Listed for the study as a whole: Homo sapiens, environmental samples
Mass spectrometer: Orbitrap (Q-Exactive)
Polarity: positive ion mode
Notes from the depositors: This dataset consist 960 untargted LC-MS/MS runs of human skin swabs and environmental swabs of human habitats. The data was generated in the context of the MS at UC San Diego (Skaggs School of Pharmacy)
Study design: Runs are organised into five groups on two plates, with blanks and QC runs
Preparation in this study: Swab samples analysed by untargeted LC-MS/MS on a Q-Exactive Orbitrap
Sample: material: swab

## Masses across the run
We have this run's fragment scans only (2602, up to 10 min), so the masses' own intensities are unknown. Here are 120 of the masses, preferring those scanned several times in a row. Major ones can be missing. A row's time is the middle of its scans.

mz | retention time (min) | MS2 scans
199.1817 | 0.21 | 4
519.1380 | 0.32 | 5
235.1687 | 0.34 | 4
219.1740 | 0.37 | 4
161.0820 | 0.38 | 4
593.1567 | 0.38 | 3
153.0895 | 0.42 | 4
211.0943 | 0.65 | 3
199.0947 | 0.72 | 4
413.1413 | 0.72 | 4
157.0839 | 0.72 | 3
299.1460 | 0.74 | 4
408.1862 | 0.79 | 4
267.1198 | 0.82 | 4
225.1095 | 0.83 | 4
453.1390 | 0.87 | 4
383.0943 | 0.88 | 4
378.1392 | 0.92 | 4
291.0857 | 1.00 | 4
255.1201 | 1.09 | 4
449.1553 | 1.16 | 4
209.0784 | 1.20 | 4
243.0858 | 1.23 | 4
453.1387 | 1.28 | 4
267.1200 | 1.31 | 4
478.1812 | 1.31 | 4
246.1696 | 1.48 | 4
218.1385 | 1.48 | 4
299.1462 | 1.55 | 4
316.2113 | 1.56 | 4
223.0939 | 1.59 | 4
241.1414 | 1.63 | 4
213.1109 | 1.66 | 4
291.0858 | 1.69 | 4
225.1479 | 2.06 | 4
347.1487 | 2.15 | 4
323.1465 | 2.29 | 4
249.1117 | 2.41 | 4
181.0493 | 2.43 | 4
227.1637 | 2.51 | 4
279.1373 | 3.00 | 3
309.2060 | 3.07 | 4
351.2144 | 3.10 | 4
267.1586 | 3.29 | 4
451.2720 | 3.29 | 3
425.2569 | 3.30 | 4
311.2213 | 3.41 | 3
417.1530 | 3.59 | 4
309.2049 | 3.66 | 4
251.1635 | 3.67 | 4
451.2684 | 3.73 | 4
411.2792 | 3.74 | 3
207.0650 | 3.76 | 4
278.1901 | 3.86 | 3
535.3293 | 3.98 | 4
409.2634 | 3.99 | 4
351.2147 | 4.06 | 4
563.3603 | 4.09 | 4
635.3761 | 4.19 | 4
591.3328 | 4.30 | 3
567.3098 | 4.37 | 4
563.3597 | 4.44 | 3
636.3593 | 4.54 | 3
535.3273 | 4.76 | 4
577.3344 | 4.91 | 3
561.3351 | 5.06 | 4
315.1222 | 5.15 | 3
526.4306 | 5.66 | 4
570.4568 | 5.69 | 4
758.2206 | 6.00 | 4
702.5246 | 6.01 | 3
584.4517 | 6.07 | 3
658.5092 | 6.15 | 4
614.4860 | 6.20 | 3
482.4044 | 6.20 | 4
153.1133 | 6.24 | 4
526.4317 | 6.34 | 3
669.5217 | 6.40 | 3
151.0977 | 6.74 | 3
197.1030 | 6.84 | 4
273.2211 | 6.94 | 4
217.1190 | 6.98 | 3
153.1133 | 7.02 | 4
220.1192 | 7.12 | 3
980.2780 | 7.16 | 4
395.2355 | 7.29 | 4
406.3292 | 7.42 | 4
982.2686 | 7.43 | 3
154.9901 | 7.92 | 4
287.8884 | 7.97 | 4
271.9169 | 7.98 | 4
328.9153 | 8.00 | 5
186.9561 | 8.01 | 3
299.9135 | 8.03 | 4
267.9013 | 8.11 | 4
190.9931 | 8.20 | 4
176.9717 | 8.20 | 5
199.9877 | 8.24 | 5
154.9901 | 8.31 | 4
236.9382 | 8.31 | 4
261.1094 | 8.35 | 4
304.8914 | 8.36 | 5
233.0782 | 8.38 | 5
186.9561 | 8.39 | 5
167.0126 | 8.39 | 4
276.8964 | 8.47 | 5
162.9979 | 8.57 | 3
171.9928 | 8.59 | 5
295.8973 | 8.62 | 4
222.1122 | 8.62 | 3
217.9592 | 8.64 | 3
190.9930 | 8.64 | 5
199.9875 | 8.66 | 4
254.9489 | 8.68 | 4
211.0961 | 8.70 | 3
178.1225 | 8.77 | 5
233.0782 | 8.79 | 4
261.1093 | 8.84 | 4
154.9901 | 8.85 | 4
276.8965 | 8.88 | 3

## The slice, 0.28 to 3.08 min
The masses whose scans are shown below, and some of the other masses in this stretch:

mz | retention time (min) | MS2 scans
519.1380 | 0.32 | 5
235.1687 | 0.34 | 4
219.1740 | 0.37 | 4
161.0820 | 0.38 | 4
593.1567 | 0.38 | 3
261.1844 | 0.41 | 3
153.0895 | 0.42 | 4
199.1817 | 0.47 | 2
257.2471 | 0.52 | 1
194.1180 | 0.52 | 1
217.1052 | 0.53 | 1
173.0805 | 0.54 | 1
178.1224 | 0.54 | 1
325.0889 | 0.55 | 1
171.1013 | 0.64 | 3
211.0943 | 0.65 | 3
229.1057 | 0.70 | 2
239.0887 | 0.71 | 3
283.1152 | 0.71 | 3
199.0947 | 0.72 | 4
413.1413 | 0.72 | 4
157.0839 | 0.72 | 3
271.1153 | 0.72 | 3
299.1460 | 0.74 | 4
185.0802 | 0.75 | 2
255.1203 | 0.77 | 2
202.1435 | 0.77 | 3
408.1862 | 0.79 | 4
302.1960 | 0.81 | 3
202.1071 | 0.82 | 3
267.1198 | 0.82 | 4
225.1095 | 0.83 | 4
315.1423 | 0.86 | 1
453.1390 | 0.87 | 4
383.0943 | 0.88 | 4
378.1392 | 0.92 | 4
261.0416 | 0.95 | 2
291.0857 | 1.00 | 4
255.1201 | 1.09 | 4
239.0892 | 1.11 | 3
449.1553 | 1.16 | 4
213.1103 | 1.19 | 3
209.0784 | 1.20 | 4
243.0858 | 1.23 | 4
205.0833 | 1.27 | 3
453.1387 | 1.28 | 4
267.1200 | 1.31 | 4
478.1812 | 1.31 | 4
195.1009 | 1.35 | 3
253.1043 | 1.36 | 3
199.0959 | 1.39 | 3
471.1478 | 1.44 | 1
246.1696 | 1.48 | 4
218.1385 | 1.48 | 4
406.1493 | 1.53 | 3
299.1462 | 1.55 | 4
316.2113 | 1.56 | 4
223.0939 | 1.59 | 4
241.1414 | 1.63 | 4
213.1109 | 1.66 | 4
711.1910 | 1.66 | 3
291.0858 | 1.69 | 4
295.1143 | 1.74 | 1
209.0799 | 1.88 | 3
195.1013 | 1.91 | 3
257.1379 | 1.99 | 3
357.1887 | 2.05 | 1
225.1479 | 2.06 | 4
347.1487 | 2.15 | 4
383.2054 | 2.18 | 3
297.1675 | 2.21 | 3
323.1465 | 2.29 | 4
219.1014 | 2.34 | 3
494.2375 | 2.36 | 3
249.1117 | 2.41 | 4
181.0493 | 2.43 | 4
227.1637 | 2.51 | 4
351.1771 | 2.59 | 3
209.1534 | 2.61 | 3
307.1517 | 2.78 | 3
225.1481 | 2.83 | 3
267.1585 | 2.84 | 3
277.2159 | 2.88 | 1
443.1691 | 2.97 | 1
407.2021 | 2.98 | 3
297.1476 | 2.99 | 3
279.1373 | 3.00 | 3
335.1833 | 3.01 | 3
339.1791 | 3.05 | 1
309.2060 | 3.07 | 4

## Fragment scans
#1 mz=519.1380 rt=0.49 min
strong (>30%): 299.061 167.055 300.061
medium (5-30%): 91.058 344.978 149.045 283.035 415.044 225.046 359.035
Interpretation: Likely siloxane background ion.

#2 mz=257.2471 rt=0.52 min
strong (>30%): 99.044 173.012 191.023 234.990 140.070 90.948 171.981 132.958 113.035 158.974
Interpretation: Likely inorganic or metal-containing ion. A better scan would help confirm this.

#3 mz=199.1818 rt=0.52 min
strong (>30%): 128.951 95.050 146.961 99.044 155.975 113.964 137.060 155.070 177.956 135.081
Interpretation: Likely inorganic or metal-containing ion. A better scan would help confirm this.

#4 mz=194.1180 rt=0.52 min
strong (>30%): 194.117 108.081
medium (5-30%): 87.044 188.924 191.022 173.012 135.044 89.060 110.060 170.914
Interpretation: Ion formula C11H16NO2+; adduct and structure open. A better scan would help confirm this.

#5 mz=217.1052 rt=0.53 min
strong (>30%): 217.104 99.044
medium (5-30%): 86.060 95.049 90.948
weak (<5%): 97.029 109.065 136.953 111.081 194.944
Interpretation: Fragments with one fitting formula: 109.065 C7H9O+, 86.060 C4H8NO+.

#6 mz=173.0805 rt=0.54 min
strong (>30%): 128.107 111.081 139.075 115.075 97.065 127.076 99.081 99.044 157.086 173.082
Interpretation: Ion formula C8H13O4+; adduct and structure open. A better scan would help confirm this.
Assigned peaks: m/z 97.065 C6H9O+ loss of C2H4O3; m/z 99.044 C5H7O2+ loss of C3H6O2; m/z 99.081 C6H11O+ loss of C2H2O3; m/z 111.081 C7H11O+ loss of CH2O3; m/z 115.075 C6H11O2+ loss of C2H2O2; m/z 127.076 C7H11O2+ loss of CH2O2; m/z 173.082 C8H13O4+ precursor

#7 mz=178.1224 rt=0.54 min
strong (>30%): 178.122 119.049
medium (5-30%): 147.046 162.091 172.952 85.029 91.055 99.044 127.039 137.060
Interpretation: C11H16NO+; most likely C11H15NO as [M+H]+. No structure assigned.

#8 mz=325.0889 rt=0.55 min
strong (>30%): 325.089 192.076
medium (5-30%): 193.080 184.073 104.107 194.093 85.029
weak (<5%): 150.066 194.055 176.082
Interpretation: Tentative composition C13H18NaO8+.
Assigned peaks: m/z 85.029 C4H5O2+; m/z 325.089 C13H18NaO8+ precursor

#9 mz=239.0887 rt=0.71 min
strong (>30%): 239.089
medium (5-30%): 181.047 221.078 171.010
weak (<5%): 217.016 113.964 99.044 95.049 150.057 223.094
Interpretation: Tentative composition C10H16NaO5+.

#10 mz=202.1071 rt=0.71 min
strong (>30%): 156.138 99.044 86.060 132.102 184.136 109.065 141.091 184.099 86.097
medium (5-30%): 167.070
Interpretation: Ion formula C9H16NO4+; adduct and structure open.
Assigned peaks: m/z 86.060 C4H8NO+; m/z 86.097 C5H12N+; m/z 99.044 C5H7O2+; m/z 109.065 C7H9O+ loss of C2H7NO3; m/z 132.102 C6H14NO2+ loss of C3H2O2; m/z 141.091 C8H13O2+ loss of CH3NO2; m/z 167.070 C9H11O3+ loss of H2O + NH3

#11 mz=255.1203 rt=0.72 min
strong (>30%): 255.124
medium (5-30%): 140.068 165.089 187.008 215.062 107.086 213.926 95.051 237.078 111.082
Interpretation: Unassigned.

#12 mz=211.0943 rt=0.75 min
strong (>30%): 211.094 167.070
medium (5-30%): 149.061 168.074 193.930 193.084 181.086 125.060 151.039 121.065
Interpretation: Not annotated.

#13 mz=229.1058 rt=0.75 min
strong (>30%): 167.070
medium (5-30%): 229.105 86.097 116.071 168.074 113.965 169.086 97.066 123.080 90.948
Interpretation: Fragments with one fitting formula: 86.097 C5H12N+. Commonly read as 86.097 (leucine or isoleucine immonium), though other structures fit.

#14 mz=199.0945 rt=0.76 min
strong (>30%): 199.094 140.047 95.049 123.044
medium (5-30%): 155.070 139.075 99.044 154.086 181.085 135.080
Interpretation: Precursor loses H2O to 181.085. Fragments with one fitting formula: 123.044 C7H7O2+.

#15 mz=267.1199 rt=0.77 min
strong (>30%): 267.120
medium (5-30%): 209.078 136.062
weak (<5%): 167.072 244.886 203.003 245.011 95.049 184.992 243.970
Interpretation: Tentative composition C12H20NaO5+. A better scan would help confirm this.

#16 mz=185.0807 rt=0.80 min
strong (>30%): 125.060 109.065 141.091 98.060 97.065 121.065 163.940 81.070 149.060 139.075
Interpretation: C9H13O4+; most likely C9H12O4 as [M+H]+. No structure assigned.
Assigned peaks: m/z 81.070 C6H9+; m/z 97.065 C6H9O+ loss of C3H4O3; m/z 109.065 C7H9O+ loss of C2H4O3; m/z 121.065 C8H9O+ loss of CH2O2 + H2O; m/z 125.060 C7H9O2+ loss of C2H4O2; m/z 139.075 C8H11O2+ loss of CH2O2; m/z 141.091 C8H13O2+ loss of CO2; m/z 149.060 C9H9O2+ loss of 2 H2O
Possible structures for C9H12O4 [M+H]+ (probability): 0.15 Vanylglycol, COc1cc(C(O)CO)ccc1O; 0.85 something else

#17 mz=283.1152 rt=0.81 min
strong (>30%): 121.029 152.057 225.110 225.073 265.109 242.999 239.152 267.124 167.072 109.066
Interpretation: Unknown.

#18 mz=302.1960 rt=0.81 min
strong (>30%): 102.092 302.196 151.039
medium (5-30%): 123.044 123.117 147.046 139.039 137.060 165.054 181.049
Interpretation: Likely CC1(C)CC(OC(=O)CCC(=O)O)CC(C)(C)N1CCO (C15H27NO5, [M+H]+).
Assigned peaks: m/z 102.092 C5H12NO+; m/z 123.044 C7H7O2+; m/z 123.117 C9H15+; m/z 137.060 C8H9O2+; m/z 139.039 C7H7O3+; m/z 151.039 C8H7O3+; m/z 165.054 C9H9O3+; m/z 302.196 C15H28NO5+ precursor
Possible structures for C15H27NO5 [M+H]+ (probability): 0.70 CC1(C)CC(OC(=O)CCC(=O)O)CC(C)(C)N1CCO; 0.30 something else

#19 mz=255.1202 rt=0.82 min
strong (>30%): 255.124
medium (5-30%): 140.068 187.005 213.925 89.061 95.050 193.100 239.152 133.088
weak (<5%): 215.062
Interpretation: No confident match or formula.

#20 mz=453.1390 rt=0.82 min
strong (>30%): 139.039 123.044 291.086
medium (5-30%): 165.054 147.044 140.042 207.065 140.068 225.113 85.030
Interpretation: Tentatively Catechin 7-O-glucopyranoside, OCC1OC(Oc2cc(O)c3c(c2)OC(c2ccc(O)c(O)c2)C(O)C3)C(O)C(O)C1O or a related isomer (C21H24O11, [M+H]+).
Assigned peaks: m/z 123.044 C7H7O2+; m/z 139.039 C7H7O3+; m/z 147.044 C9H7O2+; m/z 165.054 C9H9O3+; m/z 207.065 C11H11O4+; m/z 225.113 C12H17O4+; m/z 291.086 C15H15O6+

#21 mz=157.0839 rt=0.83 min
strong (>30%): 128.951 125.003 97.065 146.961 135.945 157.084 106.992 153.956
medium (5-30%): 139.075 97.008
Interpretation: Tentative composition C6H14NaO3+. The call may need more than this one scan. Some main peaks are unassigned, so the spectrum may be mixed.

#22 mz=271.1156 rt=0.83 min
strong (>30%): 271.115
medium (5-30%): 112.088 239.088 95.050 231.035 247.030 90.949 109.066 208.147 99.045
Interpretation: Fragments with one fitting formula: 95.050 C6H7O+.

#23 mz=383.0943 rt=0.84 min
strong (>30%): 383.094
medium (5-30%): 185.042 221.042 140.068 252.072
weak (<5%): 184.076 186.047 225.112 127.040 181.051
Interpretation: C15H20NaO10+; most likely C15H20O10 as [M+Na]+. No structure assigned.
Assigned peaks: m/z 185.042 C6H10NaO5+; m/z 221.042 C9H10NaO5+; m/z 225.112 C12H17O4+; m/z 383.094 C15H20NaO10+ precursor
Possible structures for C15H20O10 [M+Na]+ (probability): 0.11 Benzoic acid + 1O, 2MeO, O-Hex, COc1cc(C(=O)OC2OC(CO)C(O)C(O)C2O)cc(OC)c1O; 0.10 Glucosyringic acid, COc1cc(C(=O)O)cc(OC)c1OC1OC(CO)C(O)C(O)C1O; 0.06 COc1cc(C(=O)OC2OC(CO)C(O)C(O)C2O)cc(O)c1OC; 0.73 something else

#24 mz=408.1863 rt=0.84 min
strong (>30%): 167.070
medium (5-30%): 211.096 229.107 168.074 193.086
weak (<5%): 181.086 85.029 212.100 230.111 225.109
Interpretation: Tentatively COc1cc(CC(O)CO)cc(OC)c1OC1OC(CO)C(O)C(O)C1O or a related isomer (C17H26O10, [M+NH4]+).
Assigned peaks: m/z 167.070 C9H11O3+; m/z 193.086 C11H13O3+; m/z 211.096 C11H15O4+; m/z 229.107 C11H17O5+

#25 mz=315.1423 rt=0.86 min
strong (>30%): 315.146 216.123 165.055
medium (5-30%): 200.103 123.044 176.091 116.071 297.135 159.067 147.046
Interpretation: Fragments with one fitting formula: 123.044 C7H7O2+, 116.071 C5H10NO2+.

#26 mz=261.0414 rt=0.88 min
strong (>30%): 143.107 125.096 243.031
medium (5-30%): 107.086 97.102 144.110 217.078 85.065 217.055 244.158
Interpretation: Precursor loses H2O to 243.031. Fragments with one fitting formula: 107.086 C8H11+, 85.065 C5H9O+.

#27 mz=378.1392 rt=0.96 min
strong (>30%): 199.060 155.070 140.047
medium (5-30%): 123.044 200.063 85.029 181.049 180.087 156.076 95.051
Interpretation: Comes out with scan 23, and the two masses fit one molecule, C15H20O10, as [M+Na]+ there and [M+NH4]+ here. Glucosyringic acid, COc1cc(C(=O)O)cc(OC)c1OC1OC(CO)C(O)C(O)C1O or a close isomer (C15H20O10, [M+NH4]+). Likely class: Tannins.
Assigned peaks: m/z 85.029 C4H5O2+; m/z 123.044 C7H7O2+; m/z 140.047 C7H8O3+•; m/z 155.070 C8H11O3+; m/z 180.087 C6H14NO5+; m/z 181.049 C9H9O4+; m/z 199.060 C9H11O5+
Possible structures for C15H20O10 [M+NH4]+ (probability): 0.40 Glucosyringic acid, COc1cc(C(=O)O)cc(OC)c1OC1OC(CO)C(O)C(O)C1O; 0.12 Benzoic acid + 1O, 2MeO, O-Hex, COc1cc(C(=O)OC2OC(CO)C(O)C(O)C2O)cc(OC)c1O; 0.48 something else

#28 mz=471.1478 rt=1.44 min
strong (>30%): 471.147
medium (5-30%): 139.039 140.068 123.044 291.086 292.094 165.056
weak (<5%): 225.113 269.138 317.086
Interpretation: Tentative composition C19H28NaO12+.
Assigned peaks: m/z 123.044 C7H7O2+; m/z 139.039 C7H7O3+; m/z 225.113 C12H17O4+; m/z 269.138 C14H21O5+; m/z 317.086 C13H17O9+; m/z 471.147 C19H28NaO12+ precursor

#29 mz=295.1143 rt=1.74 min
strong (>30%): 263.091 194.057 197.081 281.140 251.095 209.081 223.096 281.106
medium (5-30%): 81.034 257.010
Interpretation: Fragments with one fitting formula: 81.034 C5H5O+.

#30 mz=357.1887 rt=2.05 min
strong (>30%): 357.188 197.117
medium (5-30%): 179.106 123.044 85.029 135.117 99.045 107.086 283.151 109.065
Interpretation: Tentative composition C16H30NaO7+. This ion alone may not settle the call.
Assigned peaks: m/z 85.029 C4H5O2+; m/z 99.045 C5H7O2+; m/z 107.086 C8H11+; m/z 109.065 C7H9O+; m/z 123.044 C7H7O2+; m/z 135.117 C10H15+; m/z 179.106 C11H15O2+; m/z 197.117 C11H17O3+; m/z 283.151 C13H24NaO5+ loss of C3H6O2; m/z 357.188 C16H30NaO7+ precursor

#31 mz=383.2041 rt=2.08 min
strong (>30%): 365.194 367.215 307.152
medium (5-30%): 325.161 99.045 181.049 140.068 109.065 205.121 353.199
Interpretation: Precursor loses H2O to 365.194. Fragments with one fitting formula: 109.065 C7H9O+, 99.045 C5H7O2+.

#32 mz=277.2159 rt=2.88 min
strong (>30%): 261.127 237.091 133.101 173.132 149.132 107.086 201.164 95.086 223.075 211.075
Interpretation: Ion formula C18H29O2+; adduct and structure open.
Assigned peaks: m/z 95.086 C7H11+; m/z 107.086 C8H11+; m/z 149.132 C11H17+; m/z 173.132 C13H17+; m/z 201.164 C15H21+ loss of C3H8O2

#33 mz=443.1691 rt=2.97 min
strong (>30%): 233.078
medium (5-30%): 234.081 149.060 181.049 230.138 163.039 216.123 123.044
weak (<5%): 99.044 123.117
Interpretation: Tentative composition C22H28NaO8+. This ion alone may not settle the call.
Assigned peaks: m/z 99.044 C5H7O2+; m/z 123.044 C7H7O2+; m/z 149.060 C9H9O2+; m/z 163.039 C9H7O3+; m/z 181.049 C9H9O4+; m/z 233.078 C11H14NaO4+

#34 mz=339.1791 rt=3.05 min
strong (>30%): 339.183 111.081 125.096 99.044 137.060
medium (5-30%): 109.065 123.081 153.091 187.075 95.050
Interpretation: Tentative formulas, best first: C18H27O6+ 0.63. If right, neutral C18H26O6, [M+H]+. Assuming C18H27O6+: assigned product ions: 137.060 C8H9O2+, 111.081 C7H11O+, 109.065 C7H9O+, 99.044 C5H7O2+, 95.050 C6H7O+.

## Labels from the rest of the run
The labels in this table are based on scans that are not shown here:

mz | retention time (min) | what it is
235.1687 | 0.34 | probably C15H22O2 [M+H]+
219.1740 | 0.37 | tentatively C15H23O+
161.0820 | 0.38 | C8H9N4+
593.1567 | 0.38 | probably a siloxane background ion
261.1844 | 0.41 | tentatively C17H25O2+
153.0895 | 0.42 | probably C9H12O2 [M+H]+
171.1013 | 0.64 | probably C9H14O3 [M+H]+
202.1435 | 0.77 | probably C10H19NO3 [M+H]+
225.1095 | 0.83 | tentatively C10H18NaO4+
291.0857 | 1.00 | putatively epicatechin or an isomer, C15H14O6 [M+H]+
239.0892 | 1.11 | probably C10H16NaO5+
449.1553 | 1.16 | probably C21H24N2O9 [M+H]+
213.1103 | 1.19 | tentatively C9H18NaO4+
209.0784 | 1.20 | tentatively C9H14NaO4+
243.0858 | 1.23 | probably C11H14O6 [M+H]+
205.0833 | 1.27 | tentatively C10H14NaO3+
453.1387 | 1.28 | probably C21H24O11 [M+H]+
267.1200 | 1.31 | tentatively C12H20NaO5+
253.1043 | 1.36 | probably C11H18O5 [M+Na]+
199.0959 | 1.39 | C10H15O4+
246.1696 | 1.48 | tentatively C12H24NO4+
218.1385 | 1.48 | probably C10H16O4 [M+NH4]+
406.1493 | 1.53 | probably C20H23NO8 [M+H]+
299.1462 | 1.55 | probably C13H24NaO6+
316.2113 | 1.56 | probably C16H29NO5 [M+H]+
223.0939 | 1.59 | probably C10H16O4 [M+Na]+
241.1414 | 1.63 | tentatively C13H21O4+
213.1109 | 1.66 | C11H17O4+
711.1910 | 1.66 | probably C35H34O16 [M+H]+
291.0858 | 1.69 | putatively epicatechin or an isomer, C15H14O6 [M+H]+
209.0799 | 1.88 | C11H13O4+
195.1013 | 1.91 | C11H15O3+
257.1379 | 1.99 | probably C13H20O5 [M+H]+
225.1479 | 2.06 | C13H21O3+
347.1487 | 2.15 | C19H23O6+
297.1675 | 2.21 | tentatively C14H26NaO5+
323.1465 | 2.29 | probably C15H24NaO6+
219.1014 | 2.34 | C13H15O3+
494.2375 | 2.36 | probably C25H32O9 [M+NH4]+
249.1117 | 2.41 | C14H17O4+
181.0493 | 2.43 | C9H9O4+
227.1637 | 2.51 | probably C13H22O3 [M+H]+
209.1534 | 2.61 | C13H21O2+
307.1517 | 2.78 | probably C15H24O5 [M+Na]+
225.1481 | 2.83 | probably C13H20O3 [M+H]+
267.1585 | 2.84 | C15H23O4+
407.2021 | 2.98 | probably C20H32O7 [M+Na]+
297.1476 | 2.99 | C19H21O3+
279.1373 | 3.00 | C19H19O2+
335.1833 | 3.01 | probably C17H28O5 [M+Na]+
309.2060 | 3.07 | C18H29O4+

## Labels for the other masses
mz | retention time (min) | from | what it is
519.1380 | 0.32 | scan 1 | probably a siloxane background ion
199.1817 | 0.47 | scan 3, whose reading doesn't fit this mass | unknown
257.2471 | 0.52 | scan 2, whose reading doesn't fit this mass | unknown
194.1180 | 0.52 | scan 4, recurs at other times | probably C11H16NO2+ (perhaps background, or a peak's tail)
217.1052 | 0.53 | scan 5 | unknown
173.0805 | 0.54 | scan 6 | probably C8H13O4+
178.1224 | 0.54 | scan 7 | probably C11H15NO [M+H]+
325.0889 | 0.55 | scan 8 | tentatively C13H18NaO8+
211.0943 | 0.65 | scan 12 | unknown
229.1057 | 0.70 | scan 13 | unknown
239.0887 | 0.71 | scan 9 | tentatively C10H16NaO5+
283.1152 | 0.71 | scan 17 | unknown
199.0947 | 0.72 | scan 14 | unknown
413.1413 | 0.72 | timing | probably [M+Na]+ of the molecule that gives 408.1862 (tentatively COc1cc(CC(O)CO)cc(OC)c1OC1OC(CO)C(O)C(O)C1O or an isomer)
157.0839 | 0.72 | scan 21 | tentatively C6H14NaO3+ (the spectrum may be mixed)
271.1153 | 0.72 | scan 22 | unknown
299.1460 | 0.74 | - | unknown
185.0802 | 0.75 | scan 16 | probably C9H12O4 [M+H]+
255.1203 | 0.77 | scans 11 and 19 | unknown
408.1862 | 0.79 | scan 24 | tentatively COc1cc(CC(O)CO)cc(OC)c1OC1OC(CO)C(O)C(O)C1O or an isomer, C17H26O10 [M+NH4]+
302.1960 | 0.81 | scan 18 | likely CC1(C)CC(OC(=O)CCC(=O)O)CC(C)(C)N1CCO, C15H27NO5 [M+H]+, usually a lab contaminant
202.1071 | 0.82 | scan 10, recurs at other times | C9H16NO4+ (perhaps background, or a peak's tail)
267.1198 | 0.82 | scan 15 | tentatively C12H20NaO5+
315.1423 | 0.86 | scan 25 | unknown
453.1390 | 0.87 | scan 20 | tentatively Catechin 7-O-glucopyranoside or an isomer, C21H24O11 [M+H]+
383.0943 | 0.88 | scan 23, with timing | probably [M+Na]+ of the molecule that gives 378.1392 (Glucosyringic acid or an isomer)
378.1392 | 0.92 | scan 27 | Glucosyringic acid or an isomer, C15H20O10 [M+NH4]+
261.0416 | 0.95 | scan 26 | unknown
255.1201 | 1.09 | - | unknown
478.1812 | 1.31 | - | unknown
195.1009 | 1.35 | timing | probably [M+H-2H2O]+ of the molecule that gives 253.1043 (C11H18O5)
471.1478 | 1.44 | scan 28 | tentatively C19H28NaO12+
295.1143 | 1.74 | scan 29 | unknown
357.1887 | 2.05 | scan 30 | tentatively C16H30NaO7+
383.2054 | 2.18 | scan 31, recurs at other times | unknown (perhaps background, or a peak's tail)
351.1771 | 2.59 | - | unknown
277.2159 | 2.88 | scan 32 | C18H29O2+
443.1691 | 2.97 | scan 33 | tentatively C22H28NaO8+
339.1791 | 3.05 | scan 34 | unknown

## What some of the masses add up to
- At 0.79 min, 2 masses probably come from one molecule, tentatively COc1cc(CC(O)CO)cc(OC)c1OC1OC(CO)C(O)C(O)C1O or an isomer (C17H26O10): 408.1862 [M+NH4]+ and 413.1413 [M+Na]+.
- At 0.92 min, 2 masses probably come from one molecule, Glucosyringic acid or an isomer (C15H20O10): 378.1392 [M+NH4]+ and 383.0943 [M+Na]+.
- At 1.36 min, 2 masses probably come from one molecule, C11H18O5: 253.1043 [M+Na]+ and 195.1009 [M+H-2H2O]+.